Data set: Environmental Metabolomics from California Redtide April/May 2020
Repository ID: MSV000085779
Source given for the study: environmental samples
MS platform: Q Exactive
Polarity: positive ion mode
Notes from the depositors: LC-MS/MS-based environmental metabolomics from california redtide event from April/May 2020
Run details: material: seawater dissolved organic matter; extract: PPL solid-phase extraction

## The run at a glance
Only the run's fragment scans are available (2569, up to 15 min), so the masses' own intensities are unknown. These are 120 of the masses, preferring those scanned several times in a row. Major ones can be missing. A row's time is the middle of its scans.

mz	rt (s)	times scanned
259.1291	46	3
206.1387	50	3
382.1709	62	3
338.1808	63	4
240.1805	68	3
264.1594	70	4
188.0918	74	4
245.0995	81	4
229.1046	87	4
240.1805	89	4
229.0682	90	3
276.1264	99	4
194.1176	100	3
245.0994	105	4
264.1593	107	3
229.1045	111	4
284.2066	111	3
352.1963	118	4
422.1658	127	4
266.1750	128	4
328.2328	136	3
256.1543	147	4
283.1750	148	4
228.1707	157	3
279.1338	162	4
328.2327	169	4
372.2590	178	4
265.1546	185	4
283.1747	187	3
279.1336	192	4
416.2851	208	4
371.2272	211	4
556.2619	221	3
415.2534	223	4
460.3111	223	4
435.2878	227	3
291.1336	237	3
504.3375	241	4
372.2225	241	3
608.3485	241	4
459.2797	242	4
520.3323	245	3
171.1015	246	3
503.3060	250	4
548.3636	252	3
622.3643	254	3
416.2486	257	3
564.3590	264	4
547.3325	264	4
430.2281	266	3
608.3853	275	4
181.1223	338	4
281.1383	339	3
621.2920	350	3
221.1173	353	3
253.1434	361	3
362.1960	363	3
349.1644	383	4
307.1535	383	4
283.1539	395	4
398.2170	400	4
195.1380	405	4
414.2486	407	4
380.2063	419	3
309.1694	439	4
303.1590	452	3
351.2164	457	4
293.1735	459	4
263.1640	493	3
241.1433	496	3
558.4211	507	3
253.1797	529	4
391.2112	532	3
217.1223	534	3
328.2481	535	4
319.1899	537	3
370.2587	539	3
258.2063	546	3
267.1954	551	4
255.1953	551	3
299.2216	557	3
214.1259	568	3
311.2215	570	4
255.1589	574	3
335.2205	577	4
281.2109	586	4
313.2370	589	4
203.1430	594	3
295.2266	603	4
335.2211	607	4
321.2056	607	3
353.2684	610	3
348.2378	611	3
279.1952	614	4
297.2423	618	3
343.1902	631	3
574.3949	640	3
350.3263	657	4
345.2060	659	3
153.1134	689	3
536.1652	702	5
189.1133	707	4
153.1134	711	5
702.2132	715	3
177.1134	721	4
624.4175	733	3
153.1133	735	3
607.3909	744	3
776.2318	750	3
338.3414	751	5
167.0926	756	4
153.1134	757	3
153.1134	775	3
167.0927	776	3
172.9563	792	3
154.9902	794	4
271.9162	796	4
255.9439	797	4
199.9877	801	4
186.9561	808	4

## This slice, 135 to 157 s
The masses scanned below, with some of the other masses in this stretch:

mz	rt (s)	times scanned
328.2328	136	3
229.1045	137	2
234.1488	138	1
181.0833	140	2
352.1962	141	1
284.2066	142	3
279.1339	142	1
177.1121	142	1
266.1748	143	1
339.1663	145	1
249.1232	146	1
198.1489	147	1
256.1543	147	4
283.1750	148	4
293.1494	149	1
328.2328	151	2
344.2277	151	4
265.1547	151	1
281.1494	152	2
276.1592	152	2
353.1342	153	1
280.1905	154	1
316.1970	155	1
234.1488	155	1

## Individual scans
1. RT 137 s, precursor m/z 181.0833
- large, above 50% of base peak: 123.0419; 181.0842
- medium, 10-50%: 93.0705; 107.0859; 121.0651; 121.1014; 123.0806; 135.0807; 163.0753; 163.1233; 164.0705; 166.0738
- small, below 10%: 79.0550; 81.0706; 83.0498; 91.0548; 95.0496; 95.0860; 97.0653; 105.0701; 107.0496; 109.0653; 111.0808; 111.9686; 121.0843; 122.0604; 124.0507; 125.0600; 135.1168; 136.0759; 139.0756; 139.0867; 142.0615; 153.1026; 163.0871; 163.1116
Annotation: Best ion formula, uncertain: C8H14NaO3+. This spectrum alone may not be enough to confirm it.
Annotated peaks:
  181.0842 = C8H14NaO3+ (precursor)
  139.0756 = C8H11O2+
  125.0600 = C7H9O2+
  123.0419 = C5H8NaO2+ (C3H6O lost)
  121.0651 = C8H9O+
  107.0859 = C8H11+
  107.0496 = C7H7O+
  97.0653 = C6H9O+ (C2H5NaO2 lost)
  95.0860 = C7H11+ (CH3NaO3 lost)
  95.0496 = C6H7O+
  93.0705 = C7H9+
  91.0548 = C7H7+
  79.0550 = C6H7+

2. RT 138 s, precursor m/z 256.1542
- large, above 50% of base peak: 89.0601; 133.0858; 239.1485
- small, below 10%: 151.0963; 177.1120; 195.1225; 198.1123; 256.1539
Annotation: Best ion formula, uncertain: C13H22NO4+. This spectrum alone may not be enough to confirm it.
Annotated peaks:
  256.1539 = C13H22NO4+ (precursor)
  177.1120 = C8H17O4+ (C5H5N lost)
  151.0963 = C6H15O4+
  89.0601 = C4H9O2+

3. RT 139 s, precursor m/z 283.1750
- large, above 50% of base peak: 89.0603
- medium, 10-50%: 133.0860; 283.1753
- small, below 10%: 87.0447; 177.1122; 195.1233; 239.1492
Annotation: [M+H]+ of Hexaethylene glycol (C12H26O7); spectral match. C(COCCOCCO)OCCOCCOCCO.
Annotated peaks:
  283.1753 = C12H27O7+ (precursor)
  239.1492 = C10H23O6+ (C2H4O lost)
  195.1233 = C8H19O5+ (C4H8O2 lost)
  177.1122 = C8H17O4+
  89.0603 = C4H9O2+
  87.0447 = C4H7O2+

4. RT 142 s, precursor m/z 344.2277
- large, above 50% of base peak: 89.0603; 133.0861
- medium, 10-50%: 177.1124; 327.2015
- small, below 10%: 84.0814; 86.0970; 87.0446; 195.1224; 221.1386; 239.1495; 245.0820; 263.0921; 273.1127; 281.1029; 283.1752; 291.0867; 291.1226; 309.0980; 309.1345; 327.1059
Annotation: Likely heptaethylene glycol, OCCOCCOCCOCCOCCOCCOCCO or a close isomer (C14H30O8, [M+NH4]+).
Annotated peaks:
  327.2015 = C14H31O8+ (NH3 lost)
  283.1752 = C12H27O7+ (C2H7NO lost)
  177.1124 = C8H17O4+
  89.0603 = C4H9O2+
  87.0446 = C4H7O2+
Candidates for C14H30O8 [M+NH4]+, with the chance of each:
  heptaethylene glycol, OCCOCCOCCOCCOCCOCCOCCO: 11%
  something else: 89%

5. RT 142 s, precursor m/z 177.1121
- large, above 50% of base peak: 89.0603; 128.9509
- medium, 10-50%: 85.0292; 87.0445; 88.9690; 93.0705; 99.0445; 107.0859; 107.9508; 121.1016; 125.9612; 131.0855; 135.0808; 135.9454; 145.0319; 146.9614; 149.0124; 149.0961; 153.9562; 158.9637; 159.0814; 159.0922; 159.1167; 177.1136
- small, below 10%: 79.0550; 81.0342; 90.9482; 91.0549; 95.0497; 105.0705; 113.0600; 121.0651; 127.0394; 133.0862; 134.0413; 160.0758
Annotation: The ion at 89.0603 would be the monomer if this is a proton-bound dimer. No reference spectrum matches. No formula scored well. Low-mass fragments fit 89.0603 C4H9O2+, 87.0445 C4H7O2+.

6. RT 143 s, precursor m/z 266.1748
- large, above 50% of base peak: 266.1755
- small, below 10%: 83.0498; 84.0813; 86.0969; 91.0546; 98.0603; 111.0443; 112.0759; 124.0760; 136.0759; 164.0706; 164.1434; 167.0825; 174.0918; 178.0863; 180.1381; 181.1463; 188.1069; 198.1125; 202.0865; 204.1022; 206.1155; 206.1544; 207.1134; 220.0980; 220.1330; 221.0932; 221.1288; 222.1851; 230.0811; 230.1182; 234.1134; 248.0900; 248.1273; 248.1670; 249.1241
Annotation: Ion formula C15H24NO3+; adduct and structure open. A better scan would help confirm this.

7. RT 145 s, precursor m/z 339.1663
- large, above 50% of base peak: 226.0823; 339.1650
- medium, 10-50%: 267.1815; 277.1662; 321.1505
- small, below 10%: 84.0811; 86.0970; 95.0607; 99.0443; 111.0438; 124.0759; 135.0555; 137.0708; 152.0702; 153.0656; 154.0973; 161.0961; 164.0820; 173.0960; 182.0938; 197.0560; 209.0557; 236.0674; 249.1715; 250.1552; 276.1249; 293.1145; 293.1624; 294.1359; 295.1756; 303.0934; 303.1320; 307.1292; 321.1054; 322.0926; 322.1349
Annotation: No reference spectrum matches. Formula candidates: C15H23N4O5+ 0.35.

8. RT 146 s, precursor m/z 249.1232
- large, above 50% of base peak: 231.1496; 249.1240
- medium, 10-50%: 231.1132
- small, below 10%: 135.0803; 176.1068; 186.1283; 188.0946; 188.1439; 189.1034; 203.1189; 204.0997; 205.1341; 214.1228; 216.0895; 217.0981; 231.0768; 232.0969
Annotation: Ion formula C13H17N2O3+; adduct and structure open.

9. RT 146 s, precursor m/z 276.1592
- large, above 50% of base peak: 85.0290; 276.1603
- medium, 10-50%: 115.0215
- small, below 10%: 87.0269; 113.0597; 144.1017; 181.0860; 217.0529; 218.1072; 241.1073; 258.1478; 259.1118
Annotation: Best ion formula, uncertain: C16H22NO3+.
Annotated peaks:
  276.1603 = C16H22NO3+ (precursor)
  85.0290 = C4H5O2+

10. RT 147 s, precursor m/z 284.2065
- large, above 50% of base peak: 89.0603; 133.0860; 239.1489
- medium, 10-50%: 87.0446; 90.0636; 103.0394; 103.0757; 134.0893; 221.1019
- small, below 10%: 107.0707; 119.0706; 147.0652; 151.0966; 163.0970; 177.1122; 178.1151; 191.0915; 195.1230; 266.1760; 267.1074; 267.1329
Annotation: Likely formula C12H26O6 ([M+NH4]+, ion C12H30NO6+).
Annotated peaks:
  239.1489 = C10H23O6+ (C2H7N lost)
  195.1230 = C8H19O5+ (C4H11NO lost)
  151.0966 = C6H15O4+
  147.0652 = C6H11O4+
  119.0706 = C5H11O3+
  103.0757 = C5H11O2+
  103.0394 = C4H7O3+
  89.0603 = C4H9O2+
  87.0446 = C4H7O2+

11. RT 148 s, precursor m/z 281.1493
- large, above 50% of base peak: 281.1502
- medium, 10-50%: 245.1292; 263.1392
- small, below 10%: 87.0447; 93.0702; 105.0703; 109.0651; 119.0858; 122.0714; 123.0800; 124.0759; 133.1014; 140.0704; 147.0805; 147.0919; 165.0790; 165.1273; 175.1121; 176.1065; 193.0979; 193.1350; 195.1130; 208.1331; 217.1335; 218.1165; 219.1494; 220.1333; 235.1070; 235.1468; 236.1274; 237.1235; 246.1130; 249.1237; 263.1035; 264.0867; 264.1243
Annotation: Ion formula C14H21N2O4+; adduct and structure open.
Annotated peaks:
  281.1502 = C14H21N2O4+ (precursor)
  264.1243 = C14H18NO4+ (NH3 lost)
  263.1392 = C14H19N2O3+ (H2O lost)
  249.1237 = C13H17N2O3+ (CH4O lost)
  246.1130 = C14H16NO3+ (H2O + NH3 lost)
  245.1292 = C14H17N2O2+ (2 H2O lost)
  237.1235 = C12H17N2O3+ (C2H4O lost)
  220.1333 = C13H18NO2+ (CH3NO2 lost)
  219.1494 = C13H19N2O+ (CH2O3 lost)
  217.1335 = C13H17N2O+ (CH2O2 + H2O lost)
  208.1331 = C12H18NO2+ (C2H3NO2 lost)
  195.1130 = C10H15N2O2+ (C4H6O2 lost)
  193.1350 = C11H17N2O+ (C3H4O3 lost)
  193.0979 = C10H13N2O2+ (C4H8O2 lost)
  175.1121 = C12H15O+
  165.1273 = C11H17O+
  147.0919 = C9H11N2+
  147.0805 = C10H11O+
  140.0704 = C7H10NO2+
  124.0759 = C7H10NO+
  119.0858 = C9H11+
  109.0651 = C7H9O+
  105.0703 = C8H9+
  93.0702 = C7H9+
  87.0447 = C4H7O2+

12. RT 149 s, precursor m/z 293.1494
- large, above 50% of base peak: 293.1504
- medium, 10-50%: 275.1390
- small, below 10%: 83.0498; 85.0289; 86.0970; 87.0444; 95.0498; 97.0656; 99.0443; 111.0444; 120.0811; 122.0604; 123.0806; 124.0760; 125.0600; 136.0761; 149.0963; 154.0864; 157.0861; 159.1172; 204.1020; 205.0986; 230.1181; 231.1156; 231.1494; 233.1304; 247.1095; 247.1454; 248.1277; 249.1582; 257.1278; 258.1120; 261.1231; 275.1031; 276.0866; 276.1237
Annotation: Ion formula C15H21N2O4+; adduct and structure open.

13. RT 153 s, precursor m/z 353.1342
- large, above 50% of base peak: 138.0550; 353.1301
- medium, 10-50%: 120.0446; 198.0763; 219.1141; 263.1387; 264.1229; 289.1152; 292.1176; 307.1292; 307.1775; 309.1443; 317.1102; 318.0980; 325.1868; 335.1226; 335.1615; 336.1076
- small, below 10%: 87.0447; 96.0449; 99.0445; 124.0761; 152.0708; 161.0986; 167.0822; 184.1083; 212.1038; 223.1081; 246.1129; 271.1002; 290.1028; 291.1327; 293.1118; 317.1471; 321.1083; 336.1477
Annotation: Ion formula C16H21N2O7+; adduct and structure open.

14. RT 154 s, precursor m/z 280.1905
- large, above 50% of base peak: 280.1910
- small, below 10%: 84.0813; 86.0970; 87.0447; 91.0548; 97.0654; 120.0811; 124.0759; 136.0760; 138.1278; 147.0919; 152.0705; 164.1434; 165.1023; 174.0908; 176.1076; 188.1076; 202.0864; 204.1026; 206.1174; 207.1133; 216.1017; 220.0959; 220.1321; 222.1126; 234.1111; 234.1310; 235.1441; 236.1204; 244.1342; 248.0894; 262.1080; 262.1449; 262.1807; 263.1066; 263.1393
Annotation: Best ion formula, uncertain: C16H26NO3+.

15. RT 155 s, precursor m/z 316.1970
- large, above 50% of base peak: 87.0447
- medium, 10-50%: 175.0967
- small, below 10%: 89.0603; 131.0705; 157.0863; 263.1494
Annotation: Best ion formula, uncertain: C12H30NO8+.
Annotated peaks:
  263.1494 = C12H23O6+ (2 H2O + NH3 lost)
  131.0705 = C6H11O3+
  89.0603 = C4H9O2+
  87.0447 = C4H7O2+

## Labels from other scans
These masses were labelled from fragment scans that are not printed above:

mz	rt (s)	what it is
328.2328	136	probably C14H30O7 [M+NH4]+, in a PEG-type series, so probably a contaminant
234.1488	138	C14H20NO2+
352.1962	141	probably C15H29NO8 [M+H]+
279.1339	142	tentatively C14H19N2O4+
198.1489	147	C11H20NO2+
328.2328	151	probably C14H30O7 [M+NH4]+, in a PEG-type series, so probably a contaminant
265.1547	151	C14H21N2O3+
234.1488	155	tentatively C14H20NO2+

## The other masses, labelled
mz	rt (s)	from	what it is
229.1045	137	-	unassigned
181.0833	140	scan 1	tentatively C8H14NaO3+
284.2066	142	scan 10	probably C12H26O6 [M+NH4]+, in a PEG-type series, so probably a contaminant
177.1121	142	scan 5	unassigned
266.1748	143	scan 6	probably C15H24NO3+
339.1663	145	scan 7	unassigned
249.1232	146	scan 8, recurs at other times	probably C13H17N2O3+ (perhaps background, or a peak's tail)
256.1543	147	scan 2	tentatively C13H22NO4+
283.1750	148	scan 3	putatively Hexaethylene glycol, C12H26O7 [M+H]+, usually a lab contaminant
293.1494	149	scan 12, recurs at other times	probably C15H21N2O4+ (perhaps background, or a peak's tail)
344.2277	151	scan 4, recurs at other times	likely heptaethylene glycol or an isomer, C14H30O8 [M+NH4]+, usually a lab contaminant (perhaps background, or a peak's tail)
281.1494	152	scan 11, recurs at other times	C14H21N2O4+ (perhaps background, or a peak's tail)
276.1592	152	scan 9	tentatively C16H22NO3+
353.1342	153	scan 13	probably C16H21N2O7+
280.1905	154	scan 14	tentatively C16H26NO3+
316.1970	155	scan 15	tentatively C12H30NO8+